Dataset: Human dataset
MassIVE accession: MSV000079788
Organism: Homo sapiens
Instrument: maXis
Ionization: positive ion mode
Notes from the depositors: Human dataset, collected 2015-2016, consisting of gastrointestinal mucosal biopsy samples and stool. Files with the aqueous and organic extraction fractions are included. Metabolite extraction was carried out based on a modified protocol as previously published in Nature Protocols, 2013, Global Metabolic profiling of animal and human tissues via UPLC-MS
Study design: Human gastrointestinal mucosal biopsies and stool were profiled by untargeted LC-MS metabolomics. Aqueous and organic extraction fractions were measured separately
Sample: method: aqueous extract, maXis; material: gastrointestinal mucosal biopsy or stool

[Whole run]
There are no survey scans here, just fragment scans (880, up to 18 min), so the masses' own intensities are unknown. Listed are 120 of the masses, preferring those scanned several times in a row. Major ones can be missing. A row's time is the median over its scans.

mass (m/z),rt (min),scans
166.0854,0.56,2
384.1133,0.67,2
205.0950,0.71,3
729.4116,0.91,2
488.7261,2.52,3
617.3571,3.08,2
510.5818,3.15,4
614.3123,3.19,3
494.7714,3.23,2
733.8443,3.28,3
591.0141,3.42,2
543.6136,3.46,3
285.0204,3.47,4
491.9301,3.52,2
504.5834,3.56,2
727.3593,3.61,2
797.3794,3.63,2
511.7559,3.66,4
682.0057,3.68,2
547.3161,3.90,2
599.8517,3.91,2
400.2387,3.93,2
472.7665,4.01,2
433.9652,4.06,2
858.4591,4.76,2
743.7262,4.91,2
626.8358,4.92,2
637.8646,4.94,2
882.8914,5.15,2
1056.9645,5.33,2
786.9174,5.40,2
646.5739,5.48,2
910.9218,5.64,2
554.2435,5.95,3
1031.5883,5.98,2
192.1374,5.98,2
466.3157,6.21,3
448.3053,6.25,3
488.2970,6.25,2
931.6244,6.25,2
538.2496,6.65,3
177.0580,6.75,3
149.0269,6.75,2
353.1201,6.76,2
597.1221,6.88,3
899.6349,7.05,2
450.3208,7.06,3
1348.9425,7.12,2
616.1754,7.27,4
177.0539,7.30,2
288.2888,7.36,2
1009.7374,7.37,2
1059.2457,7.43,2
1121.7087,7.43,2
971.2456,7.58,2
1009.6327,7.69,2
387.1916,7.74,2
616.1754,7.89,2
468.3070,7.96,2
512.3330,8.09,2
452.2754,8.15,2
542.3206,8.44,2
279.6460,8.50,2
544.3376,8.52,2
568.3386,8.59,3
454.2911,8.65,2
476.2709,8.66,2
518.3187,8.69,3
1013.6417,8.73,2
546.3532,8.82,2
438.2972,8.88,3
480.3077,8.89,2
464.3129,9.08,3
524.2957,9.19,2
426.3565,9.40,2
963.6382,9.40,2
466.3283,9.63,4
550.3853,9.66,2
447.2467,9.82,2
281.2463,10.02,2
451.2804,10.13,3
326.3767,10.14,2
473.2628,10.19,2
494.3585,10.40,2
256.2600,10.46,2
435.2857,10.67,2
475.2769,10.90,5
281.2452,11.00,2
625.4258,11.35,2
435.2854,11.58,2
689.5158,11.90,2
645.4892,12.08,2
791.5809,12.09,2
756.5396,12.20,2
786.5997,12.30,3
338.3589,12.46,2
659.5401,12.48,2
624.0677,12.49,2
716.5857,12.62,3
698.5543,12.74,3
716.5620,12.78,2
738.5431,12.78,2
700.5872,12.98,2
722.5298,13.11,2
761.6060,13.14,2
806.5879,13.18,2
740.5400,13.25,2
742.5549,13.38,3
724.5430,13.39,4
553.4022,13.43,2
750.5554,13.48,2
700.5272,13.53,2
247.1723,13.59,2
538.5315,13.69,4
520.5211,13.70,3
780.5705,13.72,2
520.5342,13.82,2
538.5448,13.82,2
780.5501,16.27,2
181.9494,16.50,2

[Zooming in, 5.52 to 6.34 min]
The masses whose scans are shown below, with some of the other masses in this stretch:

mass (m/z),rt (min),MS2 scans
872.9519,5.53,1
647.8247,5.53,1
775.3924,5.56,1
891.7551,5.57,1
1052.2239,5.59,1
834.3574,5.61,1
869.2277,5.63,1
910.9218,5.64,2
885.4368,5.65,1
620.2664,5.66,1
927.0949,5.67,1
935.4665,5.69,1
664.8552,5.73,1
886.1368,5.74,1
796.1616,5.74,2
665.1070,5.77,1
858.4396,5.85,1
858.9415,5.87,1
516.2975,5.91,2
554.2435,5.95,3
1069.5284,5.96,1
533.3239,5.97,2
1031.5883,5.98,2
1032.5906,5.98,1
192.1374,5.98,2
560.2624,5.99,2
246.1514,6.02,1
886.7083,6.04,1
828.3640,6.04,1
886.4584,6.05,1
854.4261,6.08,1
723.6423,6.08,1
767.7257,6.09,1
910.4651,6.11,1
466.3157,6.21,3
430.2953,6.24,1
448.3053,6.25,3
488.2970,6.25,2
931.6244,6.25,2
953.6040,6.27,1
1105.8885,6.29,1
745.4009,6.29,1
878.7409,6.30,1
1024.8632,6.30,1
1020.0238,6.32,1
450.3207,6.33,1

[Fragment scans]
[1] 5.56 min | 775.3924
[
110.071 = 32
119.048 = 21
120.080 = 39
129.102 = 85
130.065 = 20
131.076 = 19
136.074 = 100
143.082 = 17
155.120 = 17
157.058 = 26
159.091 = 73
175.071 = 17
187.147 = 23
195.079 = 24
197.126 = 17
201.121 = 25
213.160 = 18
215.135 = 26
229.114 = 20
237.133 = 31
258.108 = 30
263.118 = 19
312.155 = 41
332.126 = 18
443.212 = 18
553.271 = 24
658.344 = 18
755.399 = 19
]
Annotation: Small ions: 159.091 C10H11N2+, 130.065 C9H8N+, 120.080 C8H10N+. Commonly read as 159.091 (tryptophan immonium), 130.065 (indole methylene), 120.080 (phenylalanine immonium), though other structures fit. No formula scored well. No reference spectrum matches.

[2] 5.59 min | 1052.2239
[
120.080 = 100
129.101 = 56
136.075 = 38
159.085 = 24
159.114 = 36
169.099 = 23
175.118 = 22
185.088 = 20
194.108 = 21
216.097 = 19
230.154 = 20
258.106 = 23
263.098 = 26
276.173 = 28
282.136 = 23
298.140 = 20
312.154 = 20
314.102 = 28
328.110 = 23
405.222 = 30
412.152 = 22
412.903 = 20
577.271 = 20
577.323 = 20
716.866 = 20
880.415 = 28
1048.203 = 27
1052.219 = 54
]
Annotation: Small ions: 136.075 C8H10NO+, 120.080 C8H10N+. Commonly read as 136.075 (tyrosine immonium), 120.080 (phenylalanine immonium), though other structures fit. No formula scored well. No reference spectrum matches.

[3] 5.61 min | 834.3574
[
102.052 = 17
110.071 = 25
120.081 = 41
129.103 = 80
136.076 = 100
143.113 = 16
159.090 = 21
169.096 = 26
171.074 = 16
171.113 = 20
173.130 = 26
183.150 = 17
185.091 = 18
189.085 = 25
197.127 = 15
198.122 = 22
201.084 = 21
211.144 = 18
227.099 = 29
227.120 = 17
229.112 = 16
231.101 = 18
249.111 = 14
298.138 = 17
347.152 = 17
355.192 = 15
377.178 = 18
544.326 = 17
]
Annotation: Small ions: 159.090 C10H11N2+, 136.076 C8H10NO+. Commonly read as 159.090 (tryptophan immonium), 136.076 (tyrosine immonium), though other structures fit. No formula scored well. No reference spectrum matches.

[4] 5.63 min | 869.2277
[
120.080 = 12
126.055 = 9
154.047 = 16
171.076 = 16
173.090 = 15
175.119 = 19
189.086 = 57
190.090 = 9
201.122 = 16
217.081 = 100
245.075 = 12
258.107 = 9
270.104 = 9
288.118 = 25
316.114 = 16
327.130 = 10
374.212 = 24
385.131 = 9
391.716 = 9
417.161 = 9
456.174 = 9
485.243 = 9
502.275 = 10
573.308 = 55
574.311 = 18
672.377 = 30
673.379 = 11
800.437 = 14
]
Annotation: Small ions: 171.076 C7H11N2O3+, 126.055 C6H8NO2+, 120.080 C8H10N+. No formula scored well. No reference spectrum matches.

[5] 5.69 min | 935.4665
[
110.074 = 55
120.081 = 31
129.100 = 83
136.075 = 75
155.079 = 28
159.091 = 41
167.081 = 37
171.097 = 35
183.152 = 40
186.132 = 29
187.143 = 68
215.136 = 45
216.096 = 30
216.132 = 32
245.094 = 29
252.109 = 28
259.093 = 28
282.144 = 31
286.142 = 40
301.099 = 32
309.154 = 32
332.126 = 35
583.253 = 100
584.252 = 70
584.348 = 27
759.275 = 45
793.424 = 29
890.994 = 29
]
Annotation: Small ions: 167.081 C8H11N2O2+, 159.091 C10H11N2+, 136.075 C8H10NO+. Commonly read as 159.091 (tryptophan immonium), 136.075 (tyrosine immonium), though other structures fit. No formula scored well. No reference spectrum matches.

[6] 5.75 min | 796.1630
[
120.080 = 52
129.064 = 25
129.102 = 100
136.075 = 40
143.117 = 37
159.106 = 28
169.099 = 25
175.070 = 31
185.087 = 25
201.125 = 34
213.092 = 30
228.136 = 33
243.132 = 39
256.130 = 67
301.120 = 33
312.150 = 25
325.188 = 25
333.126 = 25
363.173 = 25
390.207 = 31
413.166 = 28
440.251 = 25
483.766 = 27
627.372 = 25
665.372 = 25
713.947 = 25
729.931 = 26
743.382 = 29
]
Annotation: Small ions: 169.099 C13H13+, 143.117 C7H15N2O+, 120.080 C8H10N+. Commonly read as 120.080 (phenylalanine immonium), though other structures fit. No formula scored well. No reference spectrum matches.

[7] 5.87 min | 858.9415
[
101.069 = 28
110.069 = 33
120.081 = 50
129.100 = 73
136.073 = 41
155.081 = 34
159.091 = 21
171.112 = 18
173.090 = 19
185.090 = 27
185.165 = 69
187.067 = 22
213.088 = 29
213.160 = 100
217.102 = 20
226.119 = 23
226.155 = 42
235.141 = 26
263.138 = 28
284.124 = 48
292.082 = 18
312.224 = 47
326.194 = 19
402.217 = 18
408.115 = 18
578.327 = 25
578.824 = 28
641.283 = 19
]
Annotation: Small ions: 173.090 C7H13N2O3+, 159.091 C10H11N2+, 155.081 C7H11N2O2+, 120.081 C8H10N+. Commonly read as 159.091 (tryptophan immonium), 120.081 (phenylalanine immonium), though other structures fit. No formula scored well. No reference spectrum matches.

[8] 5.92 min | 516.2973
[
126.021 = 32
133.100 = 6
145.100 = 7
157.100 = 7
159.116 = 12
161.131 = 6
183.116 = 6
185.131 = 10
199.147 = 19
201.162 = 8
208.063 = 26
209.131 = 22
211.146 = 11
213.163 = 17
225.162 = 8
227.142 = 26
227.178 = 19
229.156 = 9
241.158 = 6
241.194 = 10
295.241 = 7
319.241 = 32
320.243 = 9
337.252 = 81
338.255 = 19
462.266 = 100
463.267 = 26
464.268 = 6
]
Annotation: [M+H]+ of Taurocholic acid (C26H45NO7S); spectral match. CC(CCC(=O)NCCS(=O)(=O)O)C1CCC2C3C(O)CC4CC(O)CCC4(C)C3CC(O)C12C

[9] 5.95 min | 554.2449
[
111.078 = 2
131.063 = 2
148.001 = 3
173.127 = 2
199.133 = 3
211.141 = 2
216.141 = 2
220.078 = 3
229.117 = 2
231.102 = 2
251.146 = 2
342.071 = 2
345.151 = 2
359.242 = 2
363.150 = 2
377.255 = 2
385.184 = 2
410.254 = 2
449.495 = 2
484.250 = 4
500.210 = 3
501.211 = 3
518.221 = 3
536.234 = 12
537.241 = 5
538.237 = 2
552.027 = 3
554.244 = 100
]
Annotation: Neutral losses: H2O to 536.234, 2 H2O to 518.221. Ranked ion formulas (unconfirmed): C27H37N3NaO8+ 0.48. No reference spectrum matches.

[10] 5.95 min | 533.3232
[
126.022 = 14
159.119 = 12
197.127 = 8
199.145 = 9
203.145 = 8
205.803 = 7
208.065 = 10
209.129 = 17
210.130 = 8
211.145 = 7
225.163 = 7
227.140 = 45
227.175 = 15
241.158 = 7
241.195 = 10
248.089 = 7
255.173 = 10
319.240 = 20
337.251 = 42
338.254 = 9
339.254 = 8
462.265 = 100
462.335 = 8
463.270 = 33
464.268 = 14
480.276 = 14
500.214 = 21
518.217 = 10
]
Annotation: Comes out with scan 8, and together they fit one molecule, C26H45NO7S, as [M+H]+ there and [M+NH4]+ here. Fragments: 480.276 C26H42NO5S+, 462.265 C26H40NO4S+, 255.173 C18H23O+, 203.145 C11H23OS+, 197.127 C10H17N2O2+, 159.119 C9H19S+. [M+NH4]+ of C26H45NO7S; a weak lead is Taurocholic acid, CC(CCC(=O)NCCS(=O)(=O)O)C1CCC2C3C(O)CC4CC(O)CCC4(C)C3CC(O)C12C or something close to it. (p = 0.66)

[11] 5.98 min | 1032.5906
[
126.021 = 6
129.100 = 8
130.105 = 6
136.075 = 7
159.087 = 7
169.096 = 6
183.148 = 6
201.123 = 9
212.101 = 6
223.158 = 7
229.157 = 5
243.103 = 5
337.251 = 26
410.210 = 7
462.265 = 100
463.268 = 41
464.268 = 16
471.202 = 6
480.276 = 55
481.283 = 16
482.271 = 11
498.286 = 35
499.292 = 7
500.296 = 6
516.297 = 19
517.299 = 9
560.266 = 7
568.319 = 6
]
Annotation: Ion formula C52H91N2O14S2+; adduct and structure open. The selected precursor is its M+1 isotope peak. (p = 0.98)

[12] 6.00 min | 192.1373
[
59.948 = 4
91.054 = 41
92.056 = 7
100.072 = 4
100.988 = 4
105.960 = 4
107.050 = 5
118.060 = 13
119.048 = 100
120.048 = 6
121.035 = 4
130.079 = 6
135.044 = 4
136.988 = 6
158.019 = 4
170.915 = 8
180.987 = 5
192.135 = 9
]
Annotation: Ion formula C12H18NO+; adduct and structure open. (p = 0.98) Likely class: Benzene and substituted derivatives. A better scan would help confirm this.

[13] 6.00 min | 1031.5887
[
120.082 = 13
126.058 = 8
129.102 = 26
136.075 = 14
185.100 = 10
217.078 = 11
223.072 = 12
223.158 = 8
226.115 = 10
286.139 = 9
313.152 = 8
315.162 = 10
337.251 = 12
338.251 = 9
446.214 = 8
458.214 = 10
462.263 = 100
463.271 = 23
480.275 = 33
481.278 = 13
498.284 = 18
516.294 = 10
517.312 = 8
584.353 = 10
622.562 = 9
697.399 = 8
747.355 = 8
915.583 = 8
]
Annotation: Comes out with scan 8, and the two masses fit one molecule, C26H45NO7S, as [M+H]+ there and [2M+H]+ here. That would make the ion C52H91N2O14S2+.

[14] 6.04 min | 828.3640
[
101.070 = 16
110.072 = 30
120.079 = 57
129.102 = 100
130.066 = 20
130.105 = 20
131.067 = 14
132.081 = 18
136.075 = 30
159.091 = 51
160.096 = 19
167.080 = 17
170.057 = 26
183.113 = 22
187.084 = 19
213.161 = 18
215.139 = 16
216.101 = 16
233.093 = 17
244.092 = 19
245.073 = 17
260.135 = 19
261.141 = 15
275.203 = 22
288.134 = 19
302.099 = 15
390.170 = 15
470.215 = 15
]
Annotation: Small ions: 159.091 C10H11N2+, 136.075 C8H10NO+, 120.079 C8H10N+, 101.070 C4H9N2O+. Commonly read as 159.091 (tryptophan immonium), 136.075 (tyrosine immonium), 120.079 (phenylalanine immonium), though other structures fit. No formula scored well. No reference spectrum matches.

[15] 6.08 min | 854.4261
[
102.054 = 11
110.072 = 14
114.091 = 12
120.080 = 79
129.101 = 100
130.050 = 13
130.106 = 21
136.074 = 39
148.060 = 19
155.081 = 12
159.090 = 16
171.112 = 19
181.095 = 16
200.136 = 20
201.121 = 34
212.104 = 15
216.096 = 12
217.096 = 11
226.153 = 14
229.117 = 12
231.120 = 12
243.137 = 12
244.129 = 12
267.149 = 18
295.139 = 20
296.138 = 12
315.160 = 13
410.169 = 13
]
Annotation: Small ions: 159.090 C10H11N2+, 120.080 C8H10N+, 114.091 C6H12NO+, 102.054 C4H8NO2+. Commonly read as 159.090 (tryptophan immonium), 120.080 (phenylalanine immonium), though other structures fit. No formula scored well. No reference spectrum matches.

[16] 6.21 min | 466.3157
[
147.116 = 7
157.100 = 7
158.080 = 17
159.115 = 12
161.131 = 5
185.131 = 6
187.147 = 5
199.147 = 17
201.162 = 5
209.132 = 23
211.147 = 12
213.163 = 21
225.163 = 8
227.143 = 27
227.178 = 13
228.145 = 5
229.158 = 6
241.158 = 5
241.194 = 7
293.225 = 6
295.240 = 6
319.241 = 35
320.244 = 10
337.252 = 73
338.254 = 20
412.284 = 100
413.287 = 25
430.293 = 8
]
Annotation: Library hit: glycocholic acid; C26H43NO6; [M+H]+; O=C(CCC(C)C1CCC2C3C(O)CC4CC(O)CCC4(C)C3CC(O)C12C)NCC(=O)O.

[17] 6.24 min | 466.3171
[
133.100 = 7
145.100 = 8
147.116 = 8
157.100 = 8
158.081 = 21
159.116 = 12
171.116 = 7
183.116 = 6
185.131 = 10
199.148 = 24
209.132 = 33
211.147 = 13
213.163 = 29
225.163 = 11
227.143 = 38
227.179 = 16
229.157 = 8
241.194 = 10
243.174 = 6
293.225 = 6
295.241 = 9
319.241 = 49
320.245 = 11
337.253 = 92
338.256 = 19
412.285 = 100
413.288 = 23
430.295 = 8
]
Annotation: Neutral losses: 3 H2O to 412.285. Fragments: 319.241 C24H31+, 227.143 C16H19O+, 213.163 C16H21+, 209.132 C16H17+, 199.148 C15H19+, 158.081 C7H12NO3+. Ion formula C26H44NO6+; adduct and structure open. (p = 1.00)

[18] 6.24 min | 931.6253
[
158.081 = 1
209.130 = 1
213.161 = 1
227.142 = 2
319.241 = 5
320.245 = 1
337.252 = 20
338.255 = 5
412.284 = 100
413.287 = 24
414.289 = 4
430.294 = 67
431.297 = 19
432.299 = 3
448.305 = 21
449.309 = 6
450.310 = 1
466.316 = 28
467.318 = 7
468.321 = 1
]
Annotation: Comes out with scan 16, and the two masses fit one molecule, C26H43NO6, as [M+H]+ there and [2M+H]+ here. So this ion is probably C52H87N2O12+.

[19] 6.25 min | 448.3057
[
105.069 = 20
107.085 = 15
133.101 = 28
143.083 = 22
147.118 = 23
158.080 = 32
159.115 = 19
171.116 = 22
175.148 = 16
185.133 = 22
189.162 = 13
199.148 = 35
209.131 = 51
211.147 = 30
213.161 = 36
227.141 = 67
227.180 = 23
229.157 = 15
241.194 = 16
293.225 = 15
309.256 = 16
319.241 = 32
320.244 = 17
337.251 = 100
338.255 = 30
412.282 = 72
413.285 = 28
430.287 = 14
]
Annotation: Ion formula C26H42NO5+; adduct and structure open. (p = 1.00) Likely class: Steroids and steroid derivatives.

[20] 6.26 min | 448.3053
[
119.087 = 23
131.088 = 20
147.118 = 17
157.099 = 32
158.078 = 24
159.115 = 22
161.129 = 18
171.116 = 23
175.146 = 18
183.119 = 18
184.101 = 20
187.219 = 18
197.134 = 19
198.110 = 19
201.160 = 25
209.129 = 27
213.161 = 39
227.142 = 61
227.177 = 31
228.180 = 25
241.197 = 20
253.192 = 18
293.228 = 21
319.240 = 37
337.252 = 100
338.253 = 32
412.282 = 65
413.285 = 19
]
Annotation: Neutral losses: 2 H2O to 412.282. Fragments: 412.282 C26H38NO3+, 337.252 C24H33O+, 227.142 C16H19O+. [M+H-H2O]+ of C26H43NO6; a weak lead is glycocholic acid, CC(CCC(=O)NCC(=O)O)C1CCC2C3C(O)CC4CC(O)CCC4(C)C3CC(O)C12C or something close to it. Much of the strong signal is not assigned to this ion.

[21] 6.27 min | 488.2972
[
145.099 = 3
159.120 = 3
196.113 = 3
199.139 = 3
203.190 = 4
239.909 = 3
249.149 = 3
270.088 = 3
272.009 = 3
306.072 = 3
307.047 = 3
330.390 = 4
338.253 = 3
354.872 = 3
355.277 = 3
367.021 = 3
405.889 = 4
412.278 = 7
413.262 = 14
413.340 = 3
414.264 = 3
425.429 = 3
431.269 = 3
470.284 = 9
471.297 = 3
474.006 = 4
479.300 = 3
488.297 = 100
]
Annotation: Appears at about the same time as scan 16, and the two masses fit one molecule, C26H43NO6, as [M+H]+ there and [M+Na]+ here. The ion is then C26H43NNaO6+.

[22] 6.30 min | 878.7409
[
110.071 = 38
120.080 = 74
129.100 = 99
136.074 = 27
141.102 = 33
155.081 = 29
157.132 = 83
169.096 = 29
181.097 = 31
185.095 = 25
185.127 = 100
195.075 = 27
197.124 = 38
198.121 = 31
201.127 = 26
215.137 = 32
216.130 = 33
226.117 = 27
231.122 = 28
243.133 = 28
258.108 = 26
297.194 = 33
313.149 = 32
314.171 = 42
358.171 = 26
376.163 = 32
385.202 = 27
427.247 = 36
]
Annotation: Small ions: 120.080 C8H10N+. Commonly read as 120.080 (phenylalanine immonium), though other structures fit. No formula scored well. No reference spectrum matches.

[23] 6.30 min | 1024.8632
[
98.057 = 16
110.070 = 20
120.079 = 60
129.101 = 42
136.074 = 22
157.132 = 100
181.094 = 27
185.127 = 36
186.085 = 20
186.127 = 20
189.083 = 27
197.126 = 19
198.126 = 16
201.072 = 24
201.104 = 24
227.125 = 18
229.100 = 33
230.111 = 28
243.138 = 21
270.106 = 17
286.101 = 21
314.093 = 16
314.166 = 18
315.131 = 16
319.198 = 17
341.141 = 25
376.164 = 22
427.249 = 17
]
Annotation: Small ions: 120.079 C8H10N+, 110.070 C5H8N3+. Commonly read as 120.079 (phenylalanine immonium), 110.070 (histidine immonium), though other structures fit. No formula scored well. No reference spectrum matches.

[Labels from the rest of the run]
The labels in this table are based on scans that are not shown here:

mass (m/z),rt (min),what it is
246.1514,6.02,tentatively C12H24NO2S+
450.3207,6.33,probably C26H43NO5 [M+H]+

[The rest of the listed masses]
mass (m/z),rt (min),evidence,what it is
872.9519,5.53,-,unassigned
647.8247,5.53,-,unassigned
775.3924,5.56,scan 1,unassigned
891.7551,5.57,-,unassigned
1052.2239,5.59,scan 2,unassigned
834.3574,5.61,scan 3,unassigned
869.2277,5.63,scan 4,unassigned
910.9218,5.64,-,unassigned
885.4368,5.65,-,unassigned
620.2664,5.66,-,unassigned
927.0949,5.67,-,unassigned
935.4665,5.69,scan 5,unassigned
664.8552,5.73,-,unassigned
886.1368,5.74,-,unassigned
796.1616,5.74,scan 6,unassigned
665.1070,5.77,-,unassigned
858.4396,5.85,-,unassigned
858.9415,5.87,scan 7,unassigned
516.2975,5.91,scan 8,"putatively Taurocholic acid, C26H45NO7S [M+H]+"
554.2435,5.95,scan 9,unassigned
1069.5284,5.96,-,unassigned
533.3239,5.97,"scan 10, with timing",probably [M+NH4]+ of the molecule that gives 516.2975 (putatively Taurocholic acid)
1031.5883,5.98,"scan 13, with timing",probably [2M+H]+ of the molecule that gives 516.2975 (putatively Taurocholic acid)
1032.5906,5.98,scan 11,perhaps an isotope peak of C52H91N2O14S2+
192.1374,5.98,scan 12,probably C12H18NO+
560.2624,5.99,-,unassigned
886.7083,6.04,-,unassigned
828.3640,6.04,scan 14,unassigned
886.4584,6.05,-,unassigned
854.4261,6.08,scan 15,unassigned
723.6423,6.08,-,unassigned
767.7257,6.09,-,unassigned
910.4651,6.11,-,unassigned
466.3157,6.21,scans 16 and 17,"putatively glycocholic acid, C26H43NO6 [M+H]+"
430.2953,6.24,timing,probably [M+H-2H2O]+ of the molecule that gives 466.3157 (putatively glycocholic acid)
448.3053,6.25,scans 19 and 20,"tentatively glycocholic acid or an isomer, C26H43NO6 [M+H-H2O]+ (the spectrum may be mixed)"
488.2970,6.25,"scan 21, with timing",probably [M+Na]+ of the molecule that gives 466.3157 (putatively glycocholic acid)
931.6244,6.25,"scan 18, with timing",probably [2M+H]+ of the molecule that gives 466.3157 (putatively glycocholic acid)
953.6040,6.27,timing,probably [2M+Na]+ of the molecule that gives 466.3157 (putatively glycocholic acid)
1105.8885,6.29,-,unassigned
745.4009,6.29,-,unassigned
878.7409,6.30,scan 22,unassigned
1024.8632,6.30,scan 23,unassigned
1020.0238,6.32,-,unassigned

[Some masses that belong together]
- At 5.91 min, 3 masses probably come from one molecule, putatively Taurocholic acid (C26H45NO7S): 516.2975 [M+H]+, 533.3239 [M+NH4]+ and 1031.5883 [2M+H]+.
- At 6.21 min, 5 masses probably come from one molecule, putatively glycocholic acid (C26H43NO6): 466.3157 [M+H]+, 488.2970 [M+Na]+, 430.2953 [M+H-2H2O]+, 931.6244 [2M+H]+ and 953.6040 [2M+Na]+.